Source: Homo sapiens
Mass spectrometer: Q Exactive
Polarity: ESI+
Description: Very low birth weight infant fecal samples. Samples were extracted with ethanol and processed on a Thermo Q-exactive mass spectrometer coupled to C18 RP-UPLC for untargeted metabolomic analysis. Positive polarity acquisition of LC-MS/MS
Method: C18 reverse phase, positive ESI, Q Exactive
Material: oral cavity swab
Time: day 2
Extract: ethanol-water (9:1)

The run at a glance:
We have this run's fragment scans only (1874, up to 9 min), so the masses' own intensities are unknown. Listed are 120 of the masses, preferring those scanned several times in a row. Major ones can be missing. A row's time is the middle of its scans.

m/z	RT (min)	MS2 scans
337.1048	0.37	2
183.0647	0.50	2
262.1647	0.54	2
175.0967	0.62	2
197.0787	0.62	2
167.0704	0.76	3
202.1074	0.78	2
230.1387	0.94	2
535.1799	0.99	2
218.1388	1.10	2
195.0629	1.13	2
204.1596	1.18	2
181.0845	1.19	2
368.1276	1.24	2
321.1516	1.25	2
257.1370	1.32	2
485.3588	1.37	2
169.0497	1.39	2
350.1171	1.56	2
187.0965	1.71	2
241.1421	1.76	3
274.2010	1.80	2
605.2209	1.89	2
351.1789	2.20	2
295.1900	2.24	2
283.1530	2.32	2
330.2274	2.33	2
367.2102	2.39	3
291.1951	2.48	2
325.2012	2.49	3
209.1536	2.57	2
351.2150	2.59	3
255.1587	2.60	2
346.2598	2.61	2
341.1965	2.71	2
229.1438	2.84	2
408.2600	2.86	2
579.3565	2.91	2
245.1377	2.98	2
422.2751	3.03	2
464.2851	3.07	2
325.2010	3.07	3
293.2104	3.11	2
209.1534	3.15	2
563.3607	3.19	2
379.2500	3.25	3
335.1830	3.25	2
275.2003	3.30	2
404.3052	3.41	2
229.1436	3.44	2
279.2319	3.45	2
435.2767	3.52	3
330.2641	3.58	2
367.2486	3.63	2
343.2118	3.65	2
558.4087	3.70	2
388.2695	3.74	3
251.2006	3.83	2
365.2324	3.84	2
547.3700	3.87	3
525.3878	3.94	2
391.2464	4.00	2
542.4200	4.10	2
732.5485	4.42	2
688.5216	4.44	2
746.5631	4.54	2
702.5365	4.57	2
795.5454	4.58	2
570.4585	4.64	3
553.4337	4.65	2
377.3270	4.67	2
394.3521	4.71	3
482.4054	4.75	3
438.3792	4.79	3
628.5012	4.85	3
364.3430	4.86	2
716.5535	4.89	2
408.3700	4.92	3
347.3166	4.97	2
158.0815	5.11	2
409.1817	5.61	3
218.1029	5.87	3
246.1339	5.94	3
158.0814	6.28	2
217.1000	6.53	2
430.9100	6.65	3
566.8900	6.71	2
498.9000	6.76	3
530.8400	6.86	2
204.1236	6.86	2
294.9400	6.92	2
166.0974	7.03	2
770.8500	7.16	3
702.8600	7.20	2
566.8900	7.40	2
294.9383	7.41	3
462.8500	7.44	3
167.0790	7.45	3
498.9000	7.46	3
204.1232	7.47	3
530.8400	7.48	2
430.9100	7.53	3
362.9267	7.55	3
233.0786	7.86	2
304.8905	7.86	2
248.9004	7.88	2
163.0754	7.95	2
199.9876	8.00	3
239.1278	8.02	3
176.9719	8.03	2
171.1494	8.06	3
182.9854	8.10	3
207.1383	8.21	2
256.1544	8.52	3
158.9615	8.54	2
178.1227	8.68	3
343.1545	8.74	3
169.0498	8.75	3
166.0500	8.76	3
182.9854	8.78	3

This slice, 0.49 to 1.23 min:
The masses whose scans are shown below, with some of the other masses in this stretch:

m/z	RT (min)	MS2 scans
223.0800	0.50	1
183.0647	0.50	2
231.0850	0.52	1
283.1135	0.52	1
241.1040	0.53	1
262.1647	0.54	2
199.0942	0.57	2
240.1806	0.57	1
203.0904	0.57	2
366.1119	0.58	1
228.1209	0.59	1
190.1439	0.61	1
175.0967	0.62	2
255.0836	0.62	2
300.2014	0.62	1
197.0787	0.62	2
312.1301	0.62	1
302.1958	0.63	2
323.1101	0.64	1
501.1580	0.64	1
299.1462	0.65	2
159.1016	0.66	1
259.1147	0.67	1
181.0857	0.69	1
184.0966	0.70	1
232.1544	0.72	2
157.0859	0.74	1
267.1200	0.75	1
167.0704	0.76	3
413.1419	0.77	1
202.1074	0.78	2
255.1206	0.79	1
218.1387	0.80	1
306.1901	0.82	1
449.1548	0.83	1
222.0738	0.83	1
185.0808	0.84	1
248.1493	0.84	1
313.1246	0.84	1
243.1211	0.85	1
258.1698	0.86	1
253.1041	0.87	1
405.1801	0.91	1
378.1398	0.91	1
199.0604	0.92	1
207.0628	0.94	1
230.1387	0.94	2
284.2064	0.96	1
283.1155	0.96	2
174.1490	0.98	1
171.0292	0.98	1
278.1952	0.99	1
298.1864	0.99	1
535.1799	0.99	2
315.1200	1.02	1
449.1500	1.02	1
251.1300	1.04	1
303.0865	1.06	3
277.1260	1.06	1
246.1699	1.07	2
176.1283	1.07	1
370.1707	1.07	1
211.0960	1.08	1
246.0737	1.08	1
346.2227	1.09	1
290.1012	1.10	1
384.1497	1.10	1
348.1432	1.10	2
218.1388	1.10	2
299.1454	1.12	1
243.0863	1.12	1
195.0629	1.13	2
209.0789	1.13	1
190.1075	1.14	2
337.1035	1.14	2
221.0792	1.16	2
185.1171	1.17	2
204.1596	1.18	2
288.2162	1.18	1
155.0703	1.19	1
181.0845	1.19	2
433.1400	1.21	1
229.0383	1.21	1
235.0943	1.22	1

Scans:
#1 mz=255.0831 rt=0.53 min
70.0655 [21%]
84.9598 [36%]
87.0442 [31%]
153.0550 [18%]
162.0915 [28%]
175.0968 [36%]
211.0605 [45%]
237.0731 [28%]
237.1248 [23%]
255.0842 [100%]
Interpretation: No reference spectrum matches. No formula scored well. Precursor loses H2O to 237.0731. Small ions: 87.0442 C4H7O2+.

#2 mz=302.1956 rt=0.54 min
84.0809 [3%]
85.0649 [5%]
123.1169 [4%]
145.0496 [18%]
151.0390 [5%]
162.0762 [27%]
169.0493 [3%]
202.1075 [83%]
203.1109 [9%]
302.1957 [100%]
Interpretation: Likely CC1(C)CC(O)CC(C)(C)N1CCOC(=O)CCC(=O)O (C15H27NO5, [M+H]+).
Annotated peaks:
- 302.1957 = C15H28NO5+ precursor
- 202.1075 = C9H16NO4+
- 162.0762 = C6H12NO4+
- 151.0390 = C8H7O3+
- 145.0496 = C6H9O4+
- 123.1169 = C9H15+
- 85.0649 = C5H9O+
Structure candidates for C15H27NO5 [M+H]+, most likely first:
- 0.73 CC1(C)CC(O)CC(C)(C)N1CCOC(=O)CCC(=O)O
- 0.27 something else

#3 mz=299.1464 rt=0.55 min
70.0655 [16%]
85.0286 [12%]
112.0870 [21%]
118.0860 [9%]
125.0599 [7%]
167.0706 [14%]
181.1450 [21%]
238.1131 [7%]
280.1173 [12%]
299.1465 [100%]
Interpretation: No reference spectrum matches. No formula scored well. Small ions: 118.0860 C5H12NO2+, 85.0286 C4H5O2+, 70.0655 C4H8N+.

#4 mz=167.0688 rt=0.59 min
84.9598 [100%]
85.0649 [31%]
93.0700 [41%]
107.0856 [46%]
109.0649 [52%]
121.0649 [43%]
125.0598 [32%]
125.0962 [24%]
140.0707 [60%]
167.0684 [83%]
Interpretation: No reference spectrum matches. No formula scored well. Small ions: 107.0856 C8H11+, 93.0700 C7H9+.

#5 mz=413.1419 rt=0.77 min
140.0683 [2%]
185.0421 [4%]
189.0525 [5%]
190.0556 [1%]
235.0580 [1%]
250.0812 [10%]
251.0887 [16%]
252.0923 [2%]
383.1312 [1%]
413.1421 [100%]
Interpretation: C17H26NaO10+; most likely C17H26O10 as [M+Na]+. No structure assigned.
Annotated peaks:
- 413.1421 = C17H26NaO10+ precursor
- 383.1312 = C16H24NaO9+ (CH2O lost)
- 251.0887 = C11H16NaO5+
- 250.0812 = C11H15NaO5+•
- 189.0525 = C9H10NaO3+
- 185.0421 = C6H10NaO5+
Structure candidates for C17H26O10 [M+Na]+, most likely first:
- 0.48 COc1cc(CC(O)CO)cc(OC)c1OC1OC(CO)C(O)C(O)C1O
- 0.52 something else

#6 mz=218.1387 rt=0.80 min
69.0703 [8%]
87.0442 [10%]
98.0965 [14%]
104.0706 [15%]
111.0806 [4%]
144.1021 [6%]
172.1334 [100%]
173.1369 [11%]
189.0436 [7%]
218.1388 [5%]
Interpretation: Ion formula C10H20NO4+; adduct and structure open. Class: Carboxylic acids and derivatives.
Annotated peaks:
- 218.1388 = C10H20NO4+ precursor
- 172.1334 = C9H18NO2+ (CH2O2 lost)
- 144.1021 = C7H14NO2+ (C3H6O2 lost)
- 111.0806 = C7H11O+
- 104.0706 = C4H10NO2+
- 98.0965 = C6H12N+
- 87.0442 = C4H7O2+
- 69.0703 = C5H9+

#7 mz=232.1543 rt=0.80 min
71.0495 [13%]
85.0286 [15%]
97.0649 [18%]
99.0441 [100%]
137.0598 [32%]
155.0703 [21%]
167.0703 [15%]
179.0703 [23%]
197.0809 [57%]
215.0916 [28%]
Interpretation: C11H22NO4+; most likely C11H18O4 as [M+NH4]+. No structure assigned.
Annotated peaks:
- 155.0703 = C8H11O3+
- 137.0598 = C8H9O2+
- 99.0441 = C5H7O2+
- 97.0649 = C6H9O+
- 85.0286 = C4H5O2+
- 71.0495 = C4H7O+

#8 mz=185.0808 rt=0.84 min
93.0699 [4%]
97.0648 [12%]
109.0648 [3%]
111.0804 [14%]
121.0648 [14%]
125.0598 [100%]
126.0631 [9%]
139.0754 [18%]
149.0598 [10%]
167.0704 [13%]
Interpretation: Ion formula C9H13O4+; adduct and structure open.
Annotated peaks:
- 167.0704 = C9H11O3+ (H2O lost)
- 149.0598 = C9H9O2+ (2 H2O lost)
- 139.0754 = C8H11O2+ (CH2O2 lost)
- 125.0598 = C7H9O2+ (C2H4O2 lost)
- 121.0648 = C8H9O+ (CH2O2 + H2O lost)
- 111.0804 = C7H11O+ (C2H2O3 lost)
- 97.0648 = C6H9O+ (C3H4O3 lost)
- 93.0699 = C7H9+ (C2H4O4 lost)

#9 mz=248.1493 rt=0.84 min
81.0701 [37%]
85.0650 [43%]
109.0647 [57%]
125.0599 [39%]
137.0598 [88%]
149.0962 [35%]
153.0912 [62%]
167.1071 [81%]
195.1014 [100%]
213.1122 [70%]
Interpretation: Ion formula C11H22NO5+; adduct and structure open.
Annotated peaks:
- 213.1122 = C11H17O4+ (H2O + NH3 lost)
- 195.1014 = C11H15O3+ (2 H2O + NH3 lost)
- 167.1071 = C10H15O2+
- 153.0912 = C9H13O2+
- 149.0962 = C10H13O+
- 137.0598 = C8H9O2+
- 125.0599 = C7H9O2+
- 109.0647 = C7H9O+
- 85.0650 = C5H9O+
- 81.0701 = C6H9+

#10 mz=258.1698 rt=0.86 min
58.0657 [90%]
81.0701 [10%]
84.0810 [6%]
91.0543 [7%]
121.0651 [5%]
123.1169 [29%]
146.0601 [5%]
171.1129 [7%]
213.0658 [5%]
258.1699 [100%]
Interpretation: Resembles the [M+H]+ spectrum of 2,2,6,6-Tetramethyl-4-piperidinyl methacrylate (C=C(C)C(=O)OC1CC(C)(C)NC(C)(C)C1, m/z 226.1802); the precursor differs by +O2. Ion C13H24NO4+, neutral C13H23NO4. Treat the relationship as a lead only.
Annotated peaks:
- 258.1699 = C13H24NO4+ precursor
- 123.1169 = C9H15+
- 84.0810 = C5H10N+
- 81.0701 = C6H9+
- 58.0657 = C3H8N+

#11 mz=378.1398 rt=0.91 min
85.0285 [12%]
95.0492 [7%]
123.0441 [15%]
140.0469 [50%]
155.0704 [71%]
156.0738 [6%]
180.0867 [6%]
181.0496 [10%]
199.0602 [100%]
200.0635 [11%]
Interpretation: [M+NH4]+ of C15H20O10: Glucosyringic acid, COc1cc(C(=O)O)cc(OC)c1OC1OC(CO)C(O)C(O)C1O, or an isomer much like it. Class: Tannins.
Annotated peaks:
- 199.0602 = C9H11O5+
- 181.0496 = C9H9O4+
- 180.0867 = C6H14NO5+
- 155.0704 = C8H11O3+
- 140.0469 = C7H8O3+•
- 123.0441 = C7H7O2+
- 95.0492 = C6H7O+
- 85.0285 = C4H5O2+
Structure candidates for C15H20O10 [M+NH4]+, most likely first:
- 0.40 Glucosyringic acid, COc1cc(C(=O)O)cc(OC)c1OC1OC(CO)C(O)C(O)C1O
- 0.12 Benzoic acid + 1O, 2MeO, O-Hex, COc1cc(C(=O)OC2OC(CO)C(O)C(O)C2O)cc(OC)c1O
- 0.48 something else

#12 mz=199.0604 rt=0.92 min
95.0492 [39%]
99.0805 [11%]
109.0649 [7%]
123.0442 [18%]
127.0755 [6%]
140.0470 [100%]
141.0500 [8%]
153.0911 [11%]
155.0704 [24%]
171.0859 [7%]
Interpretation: Formula C9H10O5, ion [M+H]+. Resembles Syringic acid (COc1cc(C(=O)O)cc(OC)c1O) but not peak for peak; possibly an isomer. Compound class: Benzene and substituted derivatives.
Annotated peaks:
- 155.0704 = C8H11O3+ (CO2 lost)
- 140.0470 = C7H8O3+•
- 123.0442 = C7H7O2+ (C2H4O3 lost)
- 95.0492 = C6H7O+

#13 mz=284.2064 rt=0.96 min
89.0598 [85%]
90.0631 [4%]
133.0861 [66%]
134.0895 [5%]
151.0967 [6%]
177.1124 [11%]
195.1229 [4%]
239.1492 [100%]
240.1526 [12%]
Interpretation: Tentatively 3,6,9,12,15-Pentaoxaheptadecan-1-ol, CCOCCOCCOCCOCCOCCO (C12H26O6, [M+NH4]+).
Annotated peaks:
- 239.1492 = C10H23O6+ (C2H7N lost)
- 195.1229 = C8H19O5+ (C4H11NO lost)
- 151.0967 = C6H15O4+
- 133.0861 = C6H13O3+
- 89.0598 = C4H9O2+
Structure candidates for C12H26O6 [M+NH4]+, most likely first:
- 0.55 3,6,9,12,15-Pentaoxaheptadecan-1-ol, CCOCCOCCOCCOCCOCCO
- 0.45 something else

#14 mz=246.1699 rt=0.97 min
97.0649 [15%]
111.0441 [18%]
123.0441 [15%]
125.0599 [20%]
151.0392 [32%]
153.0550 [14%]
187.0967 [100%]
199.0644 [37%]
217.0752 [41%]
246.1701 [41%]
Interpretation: C12H24NO4+; most likely C12H24NO4 as [M]+. No structure assigned.
Annotated peaks:
- 246.1701 = C12H24NO4+ precursor
- 187.0967 = C9H15O4+ (C3H9N lost)
- 125.0599 = C7H9O2+
- 123.0441 = C7H7O2+
- 111.0441 = C6H7O2+
- 97.0649 = C6H9O+
Structure candidates for C12H24NO4 [M]+, most likely first:
- 0.12 2-(6-carboxyhexanoyloxy)ethyl-trimethylazanium, C[N+](C)(C)CCOC(=O)CCCCCC(=O)O (in silico)
- 0.88 something else

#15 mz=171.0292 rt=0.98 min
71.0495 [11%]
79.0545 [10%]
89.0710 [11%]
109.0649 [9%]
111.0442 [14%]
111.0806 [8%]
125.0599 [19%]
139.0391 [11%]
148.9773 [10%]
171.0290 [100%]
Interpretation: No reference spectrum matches. No formula scored well.

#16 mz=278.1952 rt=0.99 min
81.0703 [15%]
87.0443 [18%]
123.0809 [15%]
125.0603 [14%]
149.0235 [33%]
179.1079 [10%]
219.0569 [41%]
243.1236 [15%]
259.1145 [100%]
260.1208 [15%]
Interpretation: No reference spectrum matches. No formula scored well. Small ions: 87.0443 C4H7O2+, 81.0703 C6H9+.

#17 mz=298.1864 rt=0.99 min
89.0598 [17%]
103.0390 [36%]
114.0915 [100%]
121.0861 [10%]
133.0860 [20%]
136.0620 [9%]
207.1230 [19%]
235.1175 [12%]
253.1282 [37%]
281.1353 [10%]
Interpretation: Tentative composition C12H28NO7+. This scan alone may not settle the call.
Annotated peaks:
- 253.1282 = C10H21O7+ (C2H7N lost)
- 235.1175 = C10H19O6+
- 207.1230 = C9H19O5+ (C3H9NO2 lost)
- 133.0860 = C6H13O3+
- 121.0861 = C5H13O3+
- 103.0390 = C4H7O3+
- 89.0598 = C4H9O2+

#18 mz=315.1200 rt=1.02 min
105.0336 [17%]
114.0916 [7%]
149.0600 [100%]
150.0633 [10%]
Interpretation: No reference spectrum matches. Formula candidates: C13H19N2O7+ 0.16.

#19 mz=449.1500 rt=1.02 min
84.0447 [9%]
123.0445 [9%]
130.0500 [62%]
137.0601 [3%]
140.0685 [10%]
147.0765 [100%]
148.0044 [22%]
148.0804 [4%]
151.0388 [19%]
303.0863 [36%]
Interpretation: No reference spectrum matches. Formula candidates: C20H25N4O6S+ 0.13. Small ions: 147.0765 C5H11N2O3+, 130.0500 C5H8NO3+, 123.0445 C7H7O2+, 84.0447 C4H6NO+.

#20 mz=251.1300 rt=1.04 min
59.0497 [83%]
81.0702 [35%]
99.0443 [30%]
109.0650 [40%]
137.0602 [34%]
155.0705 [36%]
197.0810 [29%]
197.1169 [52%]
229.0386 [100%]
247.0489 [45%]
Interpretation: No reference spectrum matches. No formula scored well. Small ions: 81.0702 C6H9+, 59.0497 C3H7O+.

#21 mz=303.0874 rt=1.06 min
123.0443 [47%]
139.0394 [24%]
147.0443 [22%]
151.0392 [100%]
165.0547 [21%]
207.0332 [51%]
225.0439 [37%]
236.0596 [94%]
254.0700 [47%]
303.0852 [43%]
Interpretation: Ion formula C16H15O6+; adduct and structure open. Some main peaks are unassigned, so the spectrum may be mixed.

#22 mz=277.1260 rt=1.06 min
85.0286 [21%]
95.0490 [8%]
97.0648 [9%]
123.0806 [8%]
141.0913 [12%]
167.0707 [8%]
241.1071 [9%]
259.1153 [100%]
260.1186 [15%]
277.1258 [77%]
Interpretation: C10H22NaO7+; most likely C10H22O7 as [M+Na]+. No structure assigned. This scan alone may not settle the call.
Annotated peaks:
- 277.1258 = C10H22NaO7+ precursor
- 259.1153 = C10H20NaO6+ (H2O lost)
- 167.0707 = C9H11O3+
- 141.0913 = C8H13O2+
- 97.0648 = C6H9O+
- 95.0490 = C6H7O+
- 85.0286 = C4H5O2+

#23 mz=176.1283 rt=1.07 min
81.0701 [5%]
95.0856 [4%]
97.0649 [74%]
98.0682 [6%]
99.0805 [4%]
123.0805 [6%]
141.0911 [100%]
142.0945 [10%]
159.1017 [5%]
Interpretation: C8H18NO3+; most likely C8H14O3 as [M+NH4]+. No structure assigned.
Annotated peaks:
- 159.1017 = C8H15O3+ (NH3 lost)
- 141.0911 = C8H13O2+ (H2O + NH3 lost)
- 97.0649 = C6H9O+
- 95.0856 = C7H11+
- 81.0701 = C6H9+
Structure candidates for C8H14O3 [M+NH4]+, most likely first:
- 0.05 5-ethyl-5-[(1R)-1-hydroxyethyl]oxolan-2-one, CCC1(C(C)O)CCC(=O)O1
- 0.05 4-ethyl-5-oxohexanoic acid, CCC(CCC(=O)O)C(C)=O
- 0.04 6-(1-hydroxyethyl)-5-methyloxan-2-one, CC(O)C1OC(=O)CCC1C
- 0.86 something else

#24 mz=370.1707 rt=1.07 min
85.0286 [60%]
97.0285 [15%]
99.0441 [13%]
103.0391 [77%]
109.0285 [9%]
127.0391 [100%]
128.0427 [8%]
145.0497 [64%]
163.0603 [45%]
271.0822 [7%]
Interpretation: C14H28NO10+; most likely C14H24O10 as [M+NH4]+. No structure assigned. Class: Saccharolipids.
Annotated peaks:
- 271.0822 = C12H15O7+
- 163.0603 = C6H11O5+
- 145.0497 = C6H9O4+
- 127.0391 = C6H7O3+
- 109.0285 = C6H5O2+
- 103.0391 = C4H7O3+
- 99.0441 = C5H7O2+
- 97.0285 = C5H5O2+
- 85.0286 = C4H5O2+
Structure candidates for C14H24O10 [M+NH4]+, most likely first:
- 0.23 CCOC1OC(COC(=O)CC(C)(O)CC(=O)O)C(O)C(O)C1O
- 0.07 CCOC1OC(CO)C(OC(=O)CC(C)(O)CC(=O)O)C(O)C1O
- 0.70 something else

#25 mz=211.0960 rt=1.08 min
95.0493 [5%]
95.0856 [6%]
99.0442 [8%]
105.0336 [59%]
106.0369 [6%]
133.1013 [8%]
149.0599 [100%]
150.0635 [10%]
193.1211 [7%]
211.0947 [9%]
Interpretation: Tentatively 2-(2-Hydroxyethoxy)ethyl benzoate, O=C(OCCOCCO)c1ccccc1 (C11H14O4, [M+H]+). Class: Benzene and substituted derivatives. This scan alone may not settle the call.
Annotated peaks:
- 211.0947 = C11H15O4+ precursor
- 149.0599 = C9H9O2+ (C2H6O2 lost)
- 133.1013 = C10H13+ (CH2O4 lost)
- 105.0336 = C7H5O+
- 99.0442 = C5H7O2+
- 95.0856 = C7H11+
- 95.0493 = C6H7O+
Structure candidates for C11H14O4 [M+H]+, most likely first:
- 0.51 2-(2-Hydroxyethoxy)ethyl benzoate, O=C(OCCOCCO)c1ccccc1
- 0.49 something else

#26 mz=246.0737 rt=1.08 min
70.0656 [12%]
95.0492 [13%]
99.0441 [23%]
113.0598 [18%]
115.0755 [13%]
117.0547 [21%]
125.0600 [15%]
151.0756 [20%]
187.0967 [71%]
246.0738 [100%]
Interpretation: Tentative composition C11H13NNaO4+. This scan alone may not settle the call.
Annotated peaks:
- 246.0738 = C11H13NNaO4+ precursor
- 151.0756 = C9H11O2+ (C2H2NNaO2 lost)
- 125.0600 = C7H9O2+
- 117.0547 = C5H9O3+
- 115.0755 = C6H11O2+
- 113.0598 = C6H9O2+
- 99.0441 = C5H7O2+
- 95.0492 = C6H7O+
- 70.0656 = C4H8N+
Structure candidates for C11H13NO4 [M+Na]+, most likely first:
- 0.22 Mephenoxalone, COc1ccccc1OCC1CNC(=O)O1
- 0.06 4-(4-methoxyanilino)-4-oxobutanoic acid, COc1ccc(NC(=O)CCC(=O)O)cc1
- 0.72 something else

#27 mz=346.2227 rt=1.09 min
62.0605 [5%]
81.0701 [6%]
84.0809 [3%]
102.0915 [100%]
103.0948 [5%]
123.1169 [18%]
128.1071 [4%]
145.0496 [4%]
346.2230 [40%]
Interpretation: C17H32NO6+; most likely C17H31NO6 as [M+H]+. No structure assigned.
Annotated peaks:
- 346.2230 = C17H32NO6+ precursor
- 145.0496 = C6H9O4+
- 123.1169 = C9H15+
- 102.0915 = C5H12NO+
- 81.0701 = C6H9+
- 62.0605 = C2H8NO+
Structure candidates for C17H31NO6 [M+H]+, most likely first:
- 0.16 CC1(C)CC(OC(=O)CCC(=O)OCCO)CC(C)(C)N1CCO (in silico)
- 0.05 CC1(C)CC(OCCOC(=O)CCC(=O)O)CC(C)(C)N1CCO (in silico)
- 0.79 something else

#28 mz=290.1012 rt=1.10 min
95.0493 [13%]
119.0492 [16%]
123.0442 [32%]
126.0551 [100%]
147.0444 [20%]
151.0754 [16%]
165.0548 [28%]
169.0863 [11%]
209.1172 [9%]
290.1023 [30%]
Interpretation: C15H16NO5+; most likely C15H15NO5 as [M+H]+. No structure assigned.
Annotated peaks:
- 290.1023 = C15H16NO5+ precursor
- 169.0863 = C9H13O3+
- 165.0548 = C9H9O3+
- 151.0754 = C9H11O2+
- 147.0444 = C9H7O2+
- 126.0551 = C6H8NO2+
- 123.0442 = C7H7O2+
- 119.0492 = C8H7O+
- 95.0493 = C6H7O+

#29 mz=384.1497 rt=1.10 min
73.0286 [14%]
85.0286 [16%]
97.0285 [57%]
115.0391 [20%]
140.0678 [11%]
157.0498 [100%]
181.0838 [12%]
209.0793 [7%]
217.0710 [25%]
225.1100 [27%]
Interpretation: C14H26NO11+; most likely C14H22O11 as [M+NH4]+. No structure assigned. Class: Organooxygen compounds.
Annotated peaks:
- 217.0710 = C9H13O6+
- 157.0498 = C7H9O4+
- 115.0391 = C5H7O3+
- 97.0285 = C5H5O2+
- 85.0286 = C4H5O2+
- 73.0286 = C3H5O2+

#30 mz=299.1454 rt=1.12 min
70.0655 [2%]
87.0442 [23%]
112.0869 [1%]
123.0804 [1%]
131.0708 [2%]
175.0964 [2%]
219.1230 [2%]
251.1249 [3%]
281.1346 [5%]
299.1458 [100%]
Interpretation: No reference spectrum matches. Formula candidates: C10H23N2O8+ 0.24; C13H24NaO6+ 0.11. Precursor loses H2O to 281.1346. Small ions: 131.0708 C6H11O3+, 87.0442 C4H7O2+, 70.0655 C4H8N+.

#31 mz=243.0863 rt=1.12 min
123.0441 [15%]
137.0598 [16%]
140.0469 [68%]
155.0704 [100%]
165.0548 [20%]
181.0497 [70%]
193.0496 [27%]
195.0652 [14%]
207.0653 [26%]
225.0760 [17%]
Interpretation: C11H15O6+; most likely C11H14O6 as [M+H]+. No structure assigned. Class: Organooxygen compounds.
Annotated peaks:
- 225.0760 = C11H13O5+ (H2O lost)
- 207.0653 = C11H11O4+ (2 H2O lost)
- 195.0652 = C10H11O4+ (CH4O2 lost)
- 193.0496 = C10H9O4+
- 181.0497 = C9H9O4+ (C2H6O2 lost)
- 165.0548 = C9H9O3+ (C2H6O3 lost)
- 155.0704 = C8H11O3+ (C3H4O3 lost)
- 140.0469 = C7H8O3+•
- 137.0598 = C8H9O2+
- 123.0441 = C7H7O2+
Structure candidates for C11H14O6 [M+H]+, most likely first:
- 0.48 2,3-dihydroxy-1-(4-hydroxy-3,5-dimethoxyphenyl)propan-1-one, COc1cc(C(=O)C(O)CO)cc(OC)c1O
- 0.04 methyl 2-hydroxy-2-(4-hydroxy-3,5-dimethoxyphenyl)acetate, COC(=O)C(O)c1cc(OC)c(O)c(OC)c1
- 0.48 something else

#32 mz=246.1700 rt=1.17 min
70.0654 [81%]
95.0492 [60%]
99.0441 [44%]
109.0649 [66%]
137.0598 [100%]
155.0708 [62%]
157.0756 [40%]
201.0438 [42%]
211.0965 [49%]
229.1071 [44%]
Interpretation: Tentative composition C12H24NO4+.
Annotated peaks:
- 109.0649 = C7H9O+
- 99.0441 = C5H7O2+
- 95.0492 = C6H7O+

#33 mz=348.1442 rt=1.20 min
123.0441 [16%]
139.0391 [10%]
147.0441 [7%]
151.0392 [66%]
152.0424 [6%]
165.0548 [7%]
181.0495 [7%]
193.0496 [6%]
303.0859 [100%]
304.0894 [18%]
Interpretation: Ion formula C18H22NO6+; adduct and structure open. Class: Flavonoids.
Annotated peaks:
- 303.0859 = C16H15O6+ (C2H7N lost)
- 193.0496 = C10H9O4+
- 181.0495 = C9H9O4+
- 165.0548 = C9H9O3+
- 151.0392 = C8H7O3+
- 147.0441 = C9H7O2+
- 139.0391 = C7H7O3+
- 123.0441 = C7H7O2+

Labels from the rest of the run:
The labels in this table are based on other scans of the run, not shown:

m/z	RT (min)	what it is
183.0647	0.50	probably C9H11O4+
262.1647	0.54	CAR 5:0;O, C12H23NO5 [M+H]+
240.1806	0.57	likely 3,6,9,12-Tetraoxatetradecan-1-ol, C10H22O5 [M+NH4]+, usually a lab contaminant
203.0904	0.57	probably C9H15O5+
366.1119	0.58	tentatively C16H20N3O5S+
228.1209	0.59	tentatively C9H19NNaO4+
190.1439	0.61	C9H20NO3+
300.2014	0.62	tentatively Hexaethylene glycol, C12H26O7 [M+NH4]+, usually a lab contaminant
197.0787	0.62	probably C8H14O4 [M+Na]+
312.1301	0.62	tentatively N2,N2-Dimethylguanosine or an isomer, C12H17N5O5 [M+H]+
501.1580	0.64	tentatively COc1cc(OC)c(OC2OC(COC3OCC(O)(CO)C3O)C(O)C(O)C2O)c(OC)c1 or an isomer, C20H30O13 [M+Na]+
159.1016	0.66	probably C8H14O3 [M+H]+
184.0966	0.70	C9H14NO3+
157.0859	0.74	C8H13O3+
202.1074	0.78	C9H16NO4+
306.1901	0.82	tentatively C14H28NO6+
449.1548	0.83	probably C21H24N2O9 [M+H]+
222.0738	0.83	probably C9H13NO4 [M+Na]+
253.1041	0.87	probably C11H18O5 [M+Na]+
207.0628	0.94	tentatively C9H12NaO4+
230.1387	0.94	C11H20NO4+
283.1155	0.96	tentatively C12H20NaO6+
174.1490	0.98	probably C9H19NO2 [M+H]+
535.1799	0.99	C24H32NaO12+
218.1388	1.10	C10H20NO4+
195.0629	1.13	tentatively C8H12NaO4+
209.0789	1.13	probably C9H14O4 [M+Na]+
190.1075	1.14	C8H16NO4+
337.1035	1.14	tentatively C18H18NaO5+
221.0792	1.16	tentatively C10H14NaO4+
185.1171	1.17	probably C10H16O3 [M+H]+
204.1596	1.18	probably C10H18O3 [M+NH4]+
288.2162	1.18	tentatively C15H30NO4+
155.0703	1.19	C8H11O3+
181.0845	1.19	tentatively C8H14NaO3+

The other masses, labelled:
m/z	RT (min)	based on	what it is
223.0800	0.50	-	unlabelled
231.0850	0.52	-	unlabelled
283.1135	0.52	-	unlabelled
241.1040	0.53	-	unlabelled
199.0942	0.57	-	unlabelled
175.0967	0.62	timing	probably [M+H]+ of the molecule that gives 197.0787 (C8H14O4)
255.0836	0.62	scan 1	unlabelled
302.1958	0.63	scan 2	likely CC1(C)CC(O)CC(C)(C)N1CCOC(=O)CCC(=O)O, C15H27NO5 [M+H]+, usually a lab contaminant
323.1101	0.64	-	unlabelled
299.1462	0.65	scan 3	unlabelled
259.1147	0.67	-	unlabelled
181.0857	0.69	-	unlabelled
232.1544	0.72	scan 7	probably C11H18O4 [M+NH4]+
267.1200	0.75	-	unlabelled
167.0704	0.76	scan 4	unlabelled
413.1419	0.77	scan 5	probably C17H26O10 [M+Na]+
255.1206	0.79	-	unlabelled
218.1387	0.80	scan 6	C10H20NO4+
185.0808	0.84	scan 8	C9H13O4+
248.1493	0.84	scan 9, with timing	probably [M+NH4]+ of the molecule that gives 253.1041 (C11H18O5)
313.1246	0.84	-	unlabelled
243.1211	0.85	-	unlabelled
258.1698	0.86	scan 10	probably C13H23NO4 [M+H]+
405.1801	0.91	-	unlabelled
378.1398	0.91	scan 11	Glucosyringic acid or an isomer, C15H20O10 [M+NH4]+
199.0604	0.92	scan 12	tentatively Syringic acid or an isomer, C9H10O5 [M+H]+
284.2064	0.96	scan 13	tentatively 3,6,9,12,15-Pentaoxaheptadecan-1-ol, C12H26O6 [M+NH4]+, usually a lab contaminant
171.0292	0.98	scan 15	unlabelled
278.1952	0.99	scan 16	unlabelled
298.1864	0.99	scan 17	tentatively C12H28NO7+
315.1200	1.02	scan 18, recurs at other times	unlabelled (perhaps background, or a peak's tail)
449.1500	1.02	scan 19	unlabelled
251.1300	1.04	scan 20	unlabelled
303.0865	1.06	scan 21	probably C16H15O6+ (the spectrum may be mixed)
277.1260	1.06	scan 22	probably C10H22O7 [M+Na]+
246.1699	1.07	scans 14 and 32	probably C12H24NO4 [M]+
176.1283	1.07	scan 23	probably C8H14O3 [M+NH4]+
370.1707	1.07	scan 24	probably C14H24O10 [M+NH4]+
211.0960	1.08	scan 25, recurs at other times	tentatively 2-(2-Hydroxyethoxy)ethyl benzoate, C11H14O4 [M+H]+, usually a lab contaminant (perhaps background, or a peak's tail)
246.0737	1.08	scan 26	tentatively C11H13NNaO4+
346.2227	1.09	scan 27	probably C17H31NO6 [M+H]+
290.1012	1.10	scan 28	probably C15H15NO5 [M+H]+
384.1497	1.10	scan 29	probably C14H22O11 [M+NH4]+
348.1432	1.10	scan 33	C18H22NO6+
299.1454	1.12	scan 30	unlabelled
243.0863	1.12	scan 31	probably C11H14O6 [M+H]+
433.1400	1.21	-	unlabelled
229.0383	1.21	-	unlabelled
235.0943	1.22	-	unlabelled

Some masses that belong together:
- At 0.62 min, 2 masses probably come from one molecule, C8H14O4: 197.0787 [M+Na]+ and 175.0967 [M+H]+.
- At 0.87 min, 2 masses probably come from one molecule, C11H18O5: 253.1041 [M+Na]+ and 248.1493 [M+NH4]+.